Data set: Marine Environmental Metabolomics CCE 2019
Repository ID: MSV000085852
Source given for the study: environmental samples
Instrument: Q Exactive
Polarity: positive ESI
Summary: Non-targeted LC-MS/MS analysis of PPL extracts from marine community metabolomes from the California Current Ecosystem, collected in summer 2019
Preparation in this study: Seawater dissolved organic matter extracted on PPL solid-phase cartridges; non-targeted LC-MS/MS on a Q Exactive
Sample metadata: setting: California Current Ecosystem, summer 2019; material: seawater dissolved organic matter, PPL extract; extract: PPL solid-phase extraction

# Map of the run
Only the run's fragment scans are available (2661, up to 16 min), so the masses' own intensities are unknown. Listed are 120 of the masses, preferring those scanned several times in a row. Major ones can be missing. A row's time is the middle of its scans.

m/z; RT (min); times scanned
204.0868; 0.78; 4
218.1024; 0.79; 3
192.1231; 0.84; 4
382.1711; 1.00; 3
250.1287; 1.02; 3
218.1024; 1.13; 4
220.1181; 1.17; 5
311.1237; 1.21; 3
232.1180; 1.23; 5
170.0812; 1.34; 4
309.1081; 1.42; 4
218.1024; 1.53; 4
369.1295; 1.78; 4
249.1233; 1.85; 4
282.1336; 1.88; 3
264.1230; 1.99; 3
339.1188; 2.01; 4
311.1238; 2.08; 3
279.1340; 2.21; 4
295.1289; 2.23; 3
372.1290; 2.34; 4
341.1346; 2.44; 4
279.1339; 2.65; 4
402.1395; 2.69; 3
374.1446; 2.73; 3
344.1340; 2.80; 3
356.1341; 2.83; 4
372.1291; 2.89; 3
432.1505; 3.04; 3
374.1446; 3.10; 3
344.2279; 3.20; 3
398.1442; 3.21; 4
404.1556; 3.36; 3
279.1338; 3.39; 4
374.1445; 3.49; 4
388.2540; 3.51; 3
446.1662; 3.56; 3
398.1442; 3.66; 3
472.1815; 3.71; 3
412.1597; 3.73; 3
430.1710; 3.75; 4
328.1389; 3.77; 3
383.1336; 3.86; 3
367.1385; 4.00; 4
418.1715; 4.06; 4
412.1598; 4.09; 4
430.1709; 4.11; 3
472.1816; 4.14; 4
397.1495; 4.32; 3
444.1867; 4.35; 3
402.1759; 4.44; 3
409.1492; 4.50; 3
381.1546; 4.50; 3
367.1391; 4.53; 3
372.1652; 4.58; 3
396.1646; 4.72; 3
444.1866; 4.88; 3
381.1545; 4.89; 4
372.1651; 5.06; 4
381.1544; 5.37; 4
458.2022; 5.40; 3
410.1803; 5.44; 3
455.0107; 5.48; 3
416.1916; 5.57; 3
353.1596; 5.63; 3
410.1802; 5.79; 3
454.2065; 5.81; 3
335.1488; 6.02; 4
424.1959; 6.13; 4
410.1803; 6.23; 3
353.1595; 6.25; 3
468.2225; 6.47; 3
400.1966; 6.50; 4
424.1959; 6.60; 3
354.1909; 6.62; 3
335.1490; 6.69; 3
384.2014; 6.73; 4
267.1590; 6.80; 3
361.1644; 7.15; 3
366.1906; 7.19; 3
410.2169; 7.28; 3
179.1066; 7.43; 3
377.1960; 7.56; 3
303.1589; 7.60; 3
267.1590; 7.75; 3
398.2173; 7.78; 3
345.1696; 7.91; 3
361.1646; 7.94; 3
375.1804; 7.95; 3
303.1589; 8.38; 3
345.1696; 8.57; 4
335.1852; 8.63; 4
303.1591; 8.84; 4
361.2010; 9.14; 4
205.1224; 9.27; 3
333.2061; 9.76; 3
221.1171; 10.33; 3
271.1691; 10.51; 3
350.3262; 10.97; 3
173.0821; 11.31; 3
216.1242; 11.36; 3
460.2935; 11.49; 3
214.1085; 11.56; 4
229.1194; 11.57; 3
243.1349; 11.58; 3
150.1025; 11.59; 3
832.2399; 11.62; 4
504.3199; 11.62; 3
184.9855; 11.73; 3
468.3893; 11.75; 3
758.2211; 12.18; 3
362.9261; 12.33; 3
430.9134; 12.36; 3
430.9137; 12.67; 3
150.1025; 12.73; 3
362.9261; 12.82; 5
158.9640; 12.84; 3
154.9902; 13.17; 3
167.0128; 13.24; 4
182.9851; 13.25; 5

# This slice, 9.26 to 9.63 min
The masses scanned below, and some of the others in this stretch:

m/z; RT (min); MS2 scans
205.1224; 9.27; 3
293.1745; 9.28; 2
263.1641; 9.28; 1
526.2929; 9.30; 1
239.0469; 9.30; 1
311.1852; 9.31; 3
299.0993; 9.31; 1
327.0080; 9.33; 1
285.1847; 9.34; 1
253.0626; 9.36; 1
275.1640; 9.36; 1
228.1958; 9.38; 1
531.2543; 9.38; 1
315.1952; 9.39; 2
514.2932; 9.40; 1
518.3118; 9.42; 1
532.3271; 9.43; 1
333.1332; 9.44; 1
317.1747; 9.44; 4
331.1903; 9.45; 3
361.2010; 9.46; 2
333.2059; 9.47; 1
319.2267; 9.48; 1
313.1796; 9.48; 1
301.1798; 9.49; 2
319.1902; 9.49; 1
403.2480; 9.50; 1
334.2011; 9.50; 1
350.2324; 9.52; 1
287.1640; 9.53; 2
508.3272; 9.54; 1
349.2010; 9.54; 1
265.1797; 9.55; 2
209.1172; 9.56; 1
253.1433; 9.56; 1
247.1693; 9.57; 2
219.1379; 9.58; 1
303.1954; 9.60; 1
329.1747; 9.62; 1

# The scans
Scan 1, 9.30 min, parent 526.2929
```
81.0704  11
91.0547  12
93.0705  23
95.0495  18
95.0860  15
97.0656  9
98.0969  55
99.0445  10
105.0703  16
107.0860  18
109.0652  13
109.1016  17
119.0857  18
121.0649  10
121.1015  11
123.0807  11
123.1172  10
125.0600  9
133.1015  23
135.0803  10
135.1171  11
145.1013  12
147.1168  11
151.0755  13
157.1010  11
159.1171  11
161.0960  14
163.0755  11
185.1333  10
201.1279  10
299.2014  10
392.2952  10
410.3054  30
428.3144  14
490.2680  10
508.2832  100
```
Best ion formula, uncertain: C27H45NO7P+. A better scan would help confirm this. Confidence 0.89.
Peaks:
508.2832 C27H43NO6P+ (H2O lost)
299.2014 C20H27O2+
201.1279 C14H17O+
185.1333 C14H17+
163.0755 C10H11O2+
151.0755 C9H11O2+
147.1168 C11H15+
135.1171 C10H15+
135.0803 C9H11O+
125.0600 C7H9O2+
123.1172 C9H15+
123.0807 C8H11O+
121.0649 C8H9O+
119.0857 C9H11+
109.1016 C8H13+
109.0652 C7H9O+
107.0860 C8H11+
105.0703 C8H9+
99.0445 C5H7O2+
98.0969 C6H12N+
97.0656 C6H9O+
95.0860 C7H11+
95.0495 C6H7O+
93.0705 C7H9+
91.0547 C7H7+
81.0704 C6H9+

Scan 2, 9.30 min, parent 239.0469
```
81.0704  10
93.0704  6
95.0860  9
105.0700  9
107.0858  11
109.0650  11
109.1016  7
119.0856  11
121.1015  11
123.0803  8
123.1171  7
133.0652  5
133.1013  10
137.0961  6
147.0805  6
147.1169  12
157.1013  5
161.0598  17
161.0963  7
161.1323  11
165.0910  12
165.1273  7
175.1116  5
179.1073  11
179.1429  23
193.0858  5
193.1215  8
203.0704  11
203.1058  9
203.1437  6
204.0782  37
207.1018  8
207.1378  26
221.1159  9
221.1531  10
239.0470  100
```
Neutral losses: HCl to 203.0704. By mass alone: 147.0805 C10H11O+, 123.0803 C8H11O+, 119.0856 C9H11+, 109.0650 C7H9O+, 107.0858 C8H11+, 105.0700 C8H9+, 95.0860 C7H11+, 93.0704 C7H9+, 81.0704 C6H9+. No confident formula. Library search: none.

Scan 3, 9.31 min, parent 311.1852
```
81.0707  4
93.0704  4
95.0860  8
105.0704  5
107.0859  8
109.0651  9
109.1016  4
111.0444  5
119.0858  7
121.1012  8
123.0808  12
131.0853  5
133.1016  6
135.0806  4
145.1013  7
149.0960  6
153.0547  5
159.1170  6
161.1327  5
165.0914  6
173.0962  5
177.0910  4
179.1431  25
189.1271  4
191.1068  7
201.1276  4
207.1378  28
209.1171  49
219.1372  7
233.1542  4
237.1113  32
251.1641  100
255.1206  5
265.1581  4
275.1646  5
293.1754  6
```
Ion C17H27O5+, likely [M+H]+ of C17H26O5; structure open. Confidence 0.77.
Peaks:
293.1754 C17H25O4+ (H2O lost)
275.1646 C17H23O3+ (2 H2O lost)
251.1641 C15H23O3+ (C2H4O2 lost)
209.1171 C12H17O3+ (C5H10O2 lost)
207.1378 C13H19O2+ (C4H8O3 lost)
201.1276 C14H17O+
191.1068 C12H15O2+ (C5H12O3 lost)
189.1271 C13H17O+ (C4H10O4 lost)
179.1431 C12H19O+ (C5H8O4 lost)
177.0910 C11H13O2+ (C6H14O3 lost)
165.0914 C10H13O2+ (C7H14O3 lost)
161.1327 C12H17+ (C5H10O5 lost)
153.0547 C8H9O3+ (C9H18O2 lost)
149.0960 C10H13O+ (C7H14O4 lost)
135.0806 C9H11O+ (C8H16O4 lost)
131.0853 C10H11+ (C7H16O5 lost)
123.0808 C8H11O+ (C9H16O4 lost)
119.0858 C9H11+ (C8H16O5 lost)
111.0444 C6H7O2+
109.1016 C8H13+
109.0651 C7H9O+
107.0859 C8H11+
105.0704 C8H9+
95.0860 C7H11+
93.0704 C7H9+
81.0707 C6H9+

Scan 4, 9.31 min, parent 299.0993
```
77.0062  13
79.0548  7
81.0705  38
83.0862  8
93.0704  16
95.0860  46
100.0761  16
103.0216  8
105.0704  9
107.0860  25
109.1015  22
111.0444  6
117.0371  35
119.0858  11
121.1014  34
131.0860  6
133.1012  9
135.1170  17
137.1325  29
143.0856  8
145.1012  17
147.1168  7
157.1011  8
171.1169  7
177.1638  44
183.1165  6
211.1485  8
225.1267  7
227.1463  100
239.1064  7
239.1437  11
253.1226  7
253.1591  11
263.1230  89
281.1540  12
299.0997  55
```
Neutral losses: HCl to 263.1230. By mass alone: 147.1168 C11H15+, 143.0856 C11H11+, 135.1170 C10H15+, 131.0860 C10H11+, 119.0858 C9H11+, 111.0444 C6H7O2+, 109.1015 C8H13+, 107.0860 C8H11+, 105.0704 C8H9+, 100.0761 C5H10NO+, 95.0860 C7H11+, 93.0704 C7H9+, 83.0862 C6H11+, 81.0705 C6H9+, 79.0548 C6H7+. No confident formula. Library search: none.

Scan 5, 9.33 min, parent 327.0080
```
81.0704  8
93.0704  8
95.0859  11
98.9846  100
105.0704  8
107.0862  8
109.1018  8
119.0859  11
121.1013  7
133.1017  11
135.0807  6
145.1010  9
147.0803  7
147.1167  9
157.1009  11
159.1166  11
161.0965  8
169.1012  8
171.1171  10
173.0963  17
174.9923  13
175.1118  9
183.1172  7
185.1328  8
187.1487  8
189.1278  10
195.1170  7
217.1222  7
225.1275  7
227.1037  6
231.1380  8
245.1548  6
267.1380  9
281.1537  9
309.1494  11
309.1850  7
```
Ion formula C9H19Cl3O4P+; adduct and structure open. A better scan would help confirm this.

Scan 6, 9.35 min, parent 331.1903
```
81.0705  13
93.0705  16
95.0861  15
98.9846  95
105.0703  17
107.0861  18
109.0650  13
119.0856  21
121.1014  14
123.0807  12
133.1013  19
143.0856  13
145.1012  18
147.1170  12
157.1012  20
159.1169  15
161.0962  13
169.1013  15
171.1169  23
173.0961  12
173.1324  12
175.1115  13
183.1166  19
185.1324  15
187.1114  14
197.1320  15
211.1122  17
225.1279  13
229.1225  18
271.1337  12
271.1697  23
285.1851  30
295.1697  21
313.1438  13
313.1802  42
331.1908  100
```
Ion formula C20H27O4+; adduct and structure open. Confidence 0.99.
Peaks:
331.1908 precursor
313.1802 C20H25O3+ (H2O lost)
295.1697 C20H23O2+ (2 H2O lost)
285.1851 C19H25O2+ (CH2O2 lost)
271.1697 C18H23O2+ (C2H4O2 lost)
271.1337 C17H19O3+ (C3H8O lost)
229.1225 C15H17O2+ (C5H10O2 lost)
225.1279 C16H17O+ (C4H10O3 lost)
211.1122 C15H15O+ (C5H12O3 lost)
197.1320 C15H17+ (C5H10O4 lost)
187.1114 C13H15O+ (C7H12O3 lost)
185.1324 C14H17+ (C6H10O4 lost)
183.1166 C14H15+ (C6H12O4 lost)
175.1115 C12H15O+ (C8H12O3 lost)
173.1324 C13H17+ (C7H10O4 lost)
171.1169 C13H15+ (C7H12O4 lost)
169.1013 C13H13+ (C7H14O4 lost)
147.1170 C11H15+ (C9H12O4 lost)
143.0856 C11H11+ (C9H16O4 lost)
123.0807 C8H11O+
119.0856 C9H11+
109.0650 C7H9O+
107.0861 C8H11+
105.0703 C8H9+
95.0861 C7H11+
93.0705 C7H9+
81.0705 C6H9+

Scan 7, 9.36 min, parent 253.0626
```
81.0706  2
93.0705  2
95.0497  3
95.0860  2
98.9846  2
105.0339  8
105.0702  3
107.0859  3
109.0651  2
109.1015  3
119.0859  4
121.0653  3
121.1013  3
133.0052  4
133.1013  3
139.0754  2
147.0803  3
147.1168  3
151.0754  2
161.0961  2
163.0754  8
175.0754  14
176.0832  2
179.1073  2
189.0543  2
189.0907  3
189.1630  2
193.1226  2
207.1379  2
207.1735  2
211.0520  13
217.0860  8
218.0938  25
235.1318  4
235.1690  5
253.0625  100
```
Neutral losses: HCl to 217.0860, C2H2O to 211.0520. By mass alone: 121.0653 C8H9O+, 119.0859 C9H11+, 109.1015 C8H13+, 109.0651 C7H9O+, 107.0859 C8H11+, 105.0702 C8H9+, 95.0860 C7H11+, 95.0497 C6H7O+, 93.0705 C7H9+. Tentative formulas, best first: C13H14ClO3+, score 0.33. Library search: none.

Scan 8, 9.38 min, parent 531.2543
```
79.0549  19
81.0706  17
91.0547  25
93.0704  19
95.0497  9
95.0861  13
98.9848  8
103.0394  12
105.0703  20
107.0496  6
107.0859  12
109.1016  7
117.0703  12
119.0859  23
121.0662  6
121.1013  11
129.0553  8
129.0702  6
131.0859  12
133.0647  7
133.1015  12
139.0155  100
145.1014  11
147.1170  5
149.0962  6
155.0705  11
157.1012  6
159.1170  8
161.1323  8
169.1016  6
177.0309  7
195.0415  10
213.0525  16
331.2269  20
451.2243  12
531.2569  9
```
By mass alone: 169.1016 C13H13+, 155.0705 C8H11O3+, 149.0962 C10H13O+, 147.1170 C11H15+, 133.0647 C9H9O+, 131.0859 C10H11+, 129.0702 C10H9+, 129.0553 C6H9O3+, 119.0859 C9H11+, 117.0703 C9H9+, 109.1016 C8H13+, 107.0859 C8H11+, 107.0496 C7H7O+, 105.0703 C8H9+, 103.0394 C4H7O3+, 95.0861 C7H11+, 95.0497 C6H7O+, 93.0704 C7H9+, 91.0547 C7H7+. No confident formula. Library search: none.

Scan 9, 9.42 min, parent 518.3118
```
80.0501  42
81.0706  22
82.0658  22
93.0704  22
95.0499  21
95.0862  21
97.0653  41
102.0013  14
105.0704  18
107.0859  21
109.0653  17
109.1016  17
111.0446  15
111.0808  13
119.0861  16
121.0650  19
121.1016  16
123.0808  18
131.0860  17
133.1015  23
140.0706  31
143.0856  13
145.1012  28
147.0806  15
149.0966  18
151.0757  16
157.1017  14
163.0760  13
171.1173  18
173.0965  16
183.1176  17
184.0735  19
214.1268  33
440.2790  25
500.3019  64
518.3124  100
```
Neutral losses: H2O to 500.3019. Tentative formulas, best first: C29H44NO7+, score 0.86. If right, neutral C29H43NO7, [M+H]+. Under C29H44NO7+: fragment formulas: 500.3019 C29H42NO6+, 183.1176 C14H15+, 171.1173 C13H15+, 163.0760 C10H11O2+, 151.0757 C9H11O2+, 149.0966 C10H13O+, 147.0806 C10H11O+, 143.0856 C11H11+, 140.0706 C7H10NO2+, 131.0860 C10H11+, 123.0808 C8H11O+, 121.0650 C8H9O+, 119.0861 C9H11+, 111.0808 C7H11O+, 111.0446 C6H7O2+, 109.1016 C8H13+, 109.0653 C7H9O+, 107.0859 C8H11+, 105.0704 C8H9+, 97.0653 C6H9O+, 95.0862 C7H11+, 95.0499 C6H7O+, 93.0704 C7H9+, 82.0658 C5H8N+, 81.0706 C6H9+, 80.0501 C5H6N+. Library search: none.

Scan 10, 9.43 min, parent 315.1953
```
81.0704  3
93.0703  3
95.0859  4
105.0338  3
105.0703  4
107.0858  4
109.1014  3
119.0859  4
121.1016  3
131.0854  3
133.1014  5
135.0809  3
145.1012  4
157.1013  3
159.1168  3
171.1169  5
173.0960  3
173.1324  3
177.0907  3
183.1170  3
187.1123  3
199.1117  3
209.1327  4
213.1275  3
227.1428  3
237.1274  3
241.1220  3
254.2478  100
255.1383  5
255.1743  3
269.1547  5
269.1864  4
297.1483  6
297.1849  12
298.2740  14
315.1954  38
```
Ion formula C20H27O3+; adduct and structure open. Much of the strong signal is not assigned to this ion.

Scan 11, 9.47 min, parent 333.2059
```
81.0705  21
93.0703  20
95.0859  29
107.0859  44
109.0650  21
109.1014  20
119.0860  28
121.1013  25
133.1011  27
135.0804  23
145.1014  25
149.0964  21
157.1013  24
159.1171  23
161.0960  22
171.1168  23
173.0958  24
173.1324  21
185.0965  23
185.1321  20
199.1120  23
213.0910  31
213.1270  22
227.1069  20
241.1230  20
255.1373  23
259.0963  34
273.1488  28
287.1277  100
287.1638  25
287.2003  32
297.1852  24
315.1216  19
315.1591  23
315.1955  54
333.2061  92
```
Ion formula C20H29O4+; adduct and structure open. Confidence 1.00.
Peaks:
333.2061 precursor
315.1955 C20H27O3+ (H2O lost)
297.1852 C20H25O2+ (2 H2O lost)
287.2003 C19H27O2+ (CH2O2 lost)
273.1488 C17H21O3+ (C3H8O lost)
213.1270 C15H17O+ (C5H12O3 lost)
199.1120 C14H15O+ (C6H14O3 lost)
185.1321 C14H17+ (C6H12O4 lost)
185.0965 C13H13O+ (C7H16O3 lost)
173.1324 C13H17+ (C7H12O4 lost)
171.1168 C13H15+ (C7H14O4 lost)
149.0964 C10H13O+ (C10H16O3 lost)
135.0804 C9H11O+ (C11H18O3 lost)
119.0860 C9H11+
109.1014 C8H13+
109.0650 C7H9O+
107.0859 C8H11+
95.0859 C7H11+
93.0703 C7H9+
81.0705 C6H9+

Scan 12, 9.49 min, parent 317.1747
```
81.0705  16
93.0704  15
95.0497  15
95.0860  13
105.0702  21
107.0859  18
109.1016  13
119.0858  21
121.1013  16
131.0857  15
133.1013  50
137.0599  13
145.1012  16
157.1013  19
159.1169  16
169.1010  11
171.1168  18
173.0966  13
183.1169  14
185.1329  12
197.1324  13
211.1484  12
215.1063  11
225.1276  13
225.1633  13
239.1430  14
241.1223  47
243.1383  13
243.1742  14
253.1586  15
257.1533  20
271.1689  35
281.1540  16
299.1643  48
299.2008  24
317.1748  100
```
Ion formula C19H25O4+; adduct and structure open. Confidence 1.00.
Peaks:
317.1748 precursor
299.1643 C19H23O3+ (H2O lost)
281.1540 C19H21O2+ (2 H2O lost)
271.1689 C18H23O2+ (CH2O2 lost)
257.1533 C17H21O2+ (C2H4O2 lost)
253.1586 C18H21O+ (CH2O2 + H2O lost)
243.1742 C17H23O+ (C2H2O3 lost)
243.1383 C16H19O2+ (C3H6O2 lost)
241.1223 C16H17O2+ (C3H8O2 lost)
239.1430 C17H19O+ (C2H6O3 lost)
225.1633 C17H21+ (C2H4O4 lost)
225.1276 C16H17O+ (C3H8O3 lost)
215.1063 C14H15O2+ (C5H10O2 lost)
211.1484 C16H19+ (C3H6O4 lost)
197.1324 C15H17+ (C4H8O4 lost)
185.1329 C14H17+ (C5H8O4 lost)
183.1169 C14H15+ (C5H10O4 lost)
171.1168 C13H15+ (C6H10O4 lost)
169.1010 C13H13+ (C6H12O4 lost)
137.0599 C8H9O2+ (C11H16O2 lost)
131.0857 C10H11+ (C9H14O4 lost)
119.0858 C9H11+ (C10H14O4 lost)
109.1016 C8H13+
107.0859 C8H11+
105.0702 C8H9+
95.0860 C7H11+
95.0497 C6H7O+
93.0704 C7H9+
81.0705 C6H9+

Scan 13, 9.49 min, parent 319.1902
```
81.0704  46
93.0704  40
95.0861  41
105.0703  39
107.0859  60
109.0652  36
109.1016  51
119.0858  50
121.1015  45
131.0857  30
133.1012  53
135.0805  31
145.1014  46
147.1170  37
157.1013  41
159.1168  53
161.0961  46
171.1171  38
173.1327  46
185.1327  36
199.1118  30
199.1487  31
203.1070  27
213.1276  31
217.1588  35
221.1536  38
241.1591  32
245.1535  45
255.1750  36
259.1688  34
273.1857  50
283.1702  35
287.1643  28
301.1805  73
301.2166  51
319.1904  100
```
Ion formula C19H27O4+; adduct and structure open. Confidence 0.98.
Peaks:
319.1904 precursor
301.1805 C19H25O3+ (H2O lost)
287.1643 C18H23O3+ (CH4O lost)
283.1702 C19H23O2+ (2 H2O lost)
273.1857 C18H25O2+ (CH2O2 lost)
255.1750 C18H23O+ (CH2O2 + H2O lost)
245.1535 C16H21O2+ (C3H6O2 lost)
241.1591 C17H21O+ (C2H6O3 lost)
221.1536 C14H21O2+ (C5H6O2 lost)
217.1588 C15H21O+ (C4H6O3 lost)
213.1276 C15H17O+ (C4H10O3 lost)
203.1070 C13H15O2+ (C6H12O2 lost)
199.1487 C15H19+ (C4H8O4 lost)
199.1118 C14H15O+ (C5H12O3 lost)
185.1327 C14H17+ (C5H10O4 lost)
173.1327 C13H17+ (C6H10O4 lost)
171.1171 C13H15+ (C6H12O4 lost)
147.1170 C11H15+ (C8H12O4 lost)
135.0805 C9H11O+ (C10H16O3 lost)
131.0857 C10H11+ (C9H16O4 lost)
119.0858 C9H11+
109.1016 C8H13+
109.0652 C7H9O+
107.0859 C8H11+
105.0703 C8H9+
95.0861 C7H11+
93.0704 C7H9+
81.0704 C6H9+

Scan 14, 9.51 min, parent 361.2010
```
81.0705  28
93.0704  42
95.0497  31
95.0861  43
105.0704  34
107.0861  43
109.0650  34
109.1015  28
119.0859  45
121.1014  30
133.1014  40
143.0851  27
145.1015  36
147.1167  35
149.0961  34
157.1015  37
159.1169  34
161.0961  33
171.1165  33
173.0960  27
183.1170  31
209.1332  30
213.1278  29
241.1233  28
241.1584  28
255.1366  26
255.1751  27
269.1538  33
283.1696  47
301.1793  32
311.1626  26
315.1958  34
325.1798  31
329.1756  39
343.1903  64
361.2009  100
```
Ion formula C21H29O5+; adduct and structure open. Confidence 1.00.
Peaks:
361.2009 precursor
343.1903 C21H27O4+ (H2O lost)
329.1756 C20H25O4+ (CH4O lost)
325.1798 C21H25O3+ (2 H2O lost)
315.1958 C20H27O3+ (CH2O2 lost)
283.1696 C19H23O2+ (C2H6O3 lost)
269.1538 C18H21O2+ (C3H8O3 lost)
255.1751 C18H23O+ (C3H6O4 lost)
241.1584 C17H21O+ (C4H8O4 lost)
241.1233 C16H17O2+ (C5H12O3 lost)
213.1278 C15H17O+ (C6H12O4 lost)
209.1332 C16H17+ (C5H12O5 lost)
183.1170 C14H15+ (C7H14O5 lost)
171.1165 C13H15+ (C8H14O5 lost)
149.0961 C10H13O+
147.1167 C11H15+
143.0851 C11H11+
119.0859 C9H11+
109.1015 C8H13+
109.0650 C7H9O+
107.0861 C8H11+
105.0704 C8H9+
95.0861 C7H11+
95.0497 C6H7O+
93.0704 C7H9+
81.0705 C6H9+

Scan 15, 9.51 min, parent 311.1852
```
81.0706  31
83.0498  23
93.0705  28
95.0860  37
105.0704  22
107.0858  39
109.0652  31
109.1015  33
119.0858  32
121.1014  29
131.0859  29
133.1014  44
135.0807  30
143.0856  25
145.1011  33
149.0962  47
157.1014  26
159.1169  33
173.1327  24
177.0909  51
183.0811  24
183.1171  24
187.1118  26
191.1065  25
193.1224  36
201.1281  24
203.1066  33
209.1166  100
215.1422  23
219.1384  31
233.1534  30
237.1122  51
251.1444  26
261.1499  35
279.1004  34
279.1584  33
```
Ion C17H27O5+, likely [M+H]+ of C17H26O5; structure open. Confidence 0.83.
Peaks:
261.1499 C16H21O3+
237.1122 C13H17O4+ (C4H10O lost)
233.1534 C15H21O2+ (C2H6O3 lost)
219.1384 C14H19O2+ (C3H8O3 lost)
201.1281 C14H17O+
193.1224 C12H17O2+ (C5H10O3 lost)
191.1065 C12H15O2+ (C5H12O3 lost)
183.1171 C14H15+
177.0909 C11H13O2+ (C6H14O3 lost)
173.1327 C13H17+ (C4H10O5 lost)
149.0962 C10H13O+ (C7H14O4 lost)
143.0856 C11H11+
135.0807 C9H11O+ (C8H16O4 lost)
131.0859 C10H11+ (C7H16O5 lost)
119.0858 C9H11+ (C8H16O5 lost)
109.1015 C8H13+
109.0652 C7H9O+
107.0858 C8H11+
105.0704 C8H9+
95.0860 C7H11+
93.0705 C7H9+
83.0498 C5H7O+
81.0706 C6H9+

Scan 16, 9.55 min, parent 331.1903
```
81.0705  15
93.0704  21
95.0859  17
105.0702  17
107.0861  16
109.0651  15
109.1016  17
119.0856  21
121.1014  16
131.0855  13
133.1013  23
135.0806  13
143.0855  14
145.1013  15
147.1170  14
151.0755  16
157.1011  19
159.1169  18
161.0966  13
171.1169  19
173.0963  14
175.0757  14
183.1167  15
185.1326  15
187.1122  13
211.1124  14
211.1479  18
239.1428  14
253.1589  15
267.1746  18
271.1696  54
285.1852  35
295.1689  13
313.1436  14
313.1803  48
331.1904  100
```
Ion formula C20H27O4+; adduct and structure open. Confidence 1.00.
Peaks:
331.1904 precursor
313.1803 C20H25O3+ (H2O lost)
285.1852 C19H25O2+ (CH2O2 lost)
271.1696 C18H23O2+ (C2H4O2 lost)
267.1746 C19H23O+ (CH2O2 + H2O lost)
253.1589 C18H21O+ (C2H6O3 lost)
239.1428 C17H19O+ (C3H8O3 lost)
211.1479 C16H19+ (C4H8O4 lost)
211.1124 C15H15O+ (C5H12O3 lost)
187.1122 C13H15O+ (C7H12O3 lost)
185.1326 C14H17+ (C6H10O4 lost)
183.1167 C14H15+ (C6H12O4 lost)
175.0757 C11H11O2+ (C9H16O2 lost)
171.1169 C13H15+ (C7H12O4 lost)
151.0755 C9H11O2+ (C11H16O2 lost)
147.1170 C11H15+ (C9H12O4 lost)
143.0855 C11H11+ (C9H16O4 lost)
135.0806 C9H11O+ (C11H16O3 lost)
131.0855 C10H11+
119.0856 C9H11+
109.1016 C8H13+
109.0651 C7H9O+
107.0861 C8H11+
105.0702 C8H9+
95.0859 C7H11+
93.0704 C7H9+
81.0705 C6H9+

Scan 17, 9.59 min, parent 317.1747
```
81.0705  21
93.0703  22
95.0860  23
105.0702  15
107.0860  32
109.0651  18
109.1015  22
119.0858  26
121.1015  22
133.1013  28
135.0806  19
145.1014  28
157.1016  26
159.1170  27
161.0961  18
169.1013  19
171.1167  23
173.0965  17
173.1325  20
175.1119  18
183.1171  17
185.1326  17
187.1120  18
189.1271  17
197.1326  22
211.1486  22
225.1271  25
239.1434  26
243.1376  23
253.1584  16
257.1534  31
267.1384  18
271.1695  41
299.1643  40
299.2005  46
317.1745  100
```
Ion formula C19H25O4+; adduct and structure open. Confidence 1.00.
Peaks:
317.1745 precursor
299.1643 C19H23O3+ (H2O lost)
271.1695 C18H23O2+ (CH2O2 lost)
267.1384 C18H19O2+
257.1534 C17H21O2+ (C2H4O2 lost)
253.1584 C18H21O+ (CH2O2 + H2O lost)
243.1376 C16H19O2+ (C3H6O2 lost)
239.1434 C17H19O+ (C2H6O3 lost)
225.1271 C16H17O+ (C3H8O3 lost)
211.1486 C16H19+ (C3H6O4 lost)
197.1326 C15H17+ (C4H8O4 lost)
189.1271 C13H17O+ (C6H8O3 lost)
187.1120 C13H15O+ (C6H10O3 lost)
185.1326 C14H17+ (C5H8O4 lost)
183.1171 C14H15+ (C5H10O4 lost)
175.1119 C12H15O+ (C7H10O3 lost)
173.1325 C13H17+ (C6H8O4 lost)
171.1167 C13H15+ (C6H10O4 lost)
169.1013 C13H13+ (C6H12O4 lost)
135.0806 C9H11O+ (C10H14O3 lost)
119.0858 C9H11+ (C10H14O4 lost)
109.1015 C8H13+
109.0651 C7H9O+
107.0860 C8H11+
105.0702 C8H9+
95.0860 C7H11+
93.0703 C7H9+
81.0705 C6H9+

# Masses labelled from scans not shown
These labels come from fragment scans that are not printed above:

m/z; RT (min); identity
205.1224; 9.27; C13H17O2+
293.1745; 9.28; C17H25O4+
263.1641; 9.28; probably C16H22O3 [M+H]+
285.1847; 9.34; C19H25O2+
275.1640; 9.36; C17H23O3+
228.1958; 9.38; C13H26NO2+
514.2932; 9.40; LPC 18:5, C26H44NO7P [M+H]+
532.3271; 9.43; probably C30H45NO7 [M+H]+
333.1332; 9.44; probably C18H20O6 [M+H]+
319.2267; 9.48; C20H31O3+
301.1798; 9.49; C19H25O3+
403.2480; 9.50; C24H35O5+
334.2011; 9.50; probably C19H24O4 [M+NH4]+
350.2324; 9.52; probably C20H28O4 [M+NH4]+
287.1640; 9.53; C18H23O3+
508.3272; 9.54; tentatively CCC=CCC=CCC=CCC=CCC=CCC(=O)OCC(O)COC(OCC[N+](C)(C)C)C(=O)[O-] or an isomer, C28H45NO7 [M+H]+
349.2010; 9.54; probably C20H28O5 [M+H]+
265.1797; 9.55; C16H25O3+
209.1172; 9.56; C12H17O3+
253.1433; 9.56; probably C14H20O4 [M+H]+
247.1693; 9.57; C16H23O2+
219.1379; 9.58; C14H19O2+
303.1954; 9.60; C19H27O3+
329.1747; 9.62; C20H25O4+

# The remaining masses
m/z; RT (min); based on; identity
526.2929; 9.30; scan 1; tentatively C27H45NO7P+
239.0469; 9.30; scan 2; no label
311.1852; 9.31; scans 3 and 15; probably C17H26O5 [M+H]+
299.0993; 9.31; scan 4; no label
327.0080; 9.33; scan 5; probably C9H19Cl3O4P+
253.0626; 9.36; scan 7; no label
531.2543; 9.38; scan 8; no label
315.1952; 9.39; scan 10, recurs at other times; probably C20H27O3+ (the spectrum may be mixed) (perhaps background, or a peak's tail)
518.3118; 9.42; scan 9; no label
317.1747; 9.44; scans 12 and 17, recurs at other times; C19H25O4+ (perhaps background, or a peak's tail)
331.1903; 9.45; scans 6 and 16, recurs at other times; C20H27O4+ (perhaps background, or a peak's tail)
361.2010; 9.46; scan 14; C21H29O5+
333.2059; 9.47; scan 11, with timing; probably [M+H]+ of the molecule that gives 350.2324 (C20H28O4)
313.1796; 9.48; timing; probably [M+H-2H2O]+ of the molecule that gives 349.2010 (C20H28O5)
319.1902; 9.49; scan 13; C19H27O4+

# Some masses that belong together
- At 9.52 min, 2 masses probably come from one molecule, C20H28O4: 350.2324 [M+NH4]+ and 333.2059 [M+H]+.
- At 9.54 min, 2 masses probably come from one molecule, C20H28O5: 349.2010 [M+H]+ and 313.1796 [M+H-2H2O]+.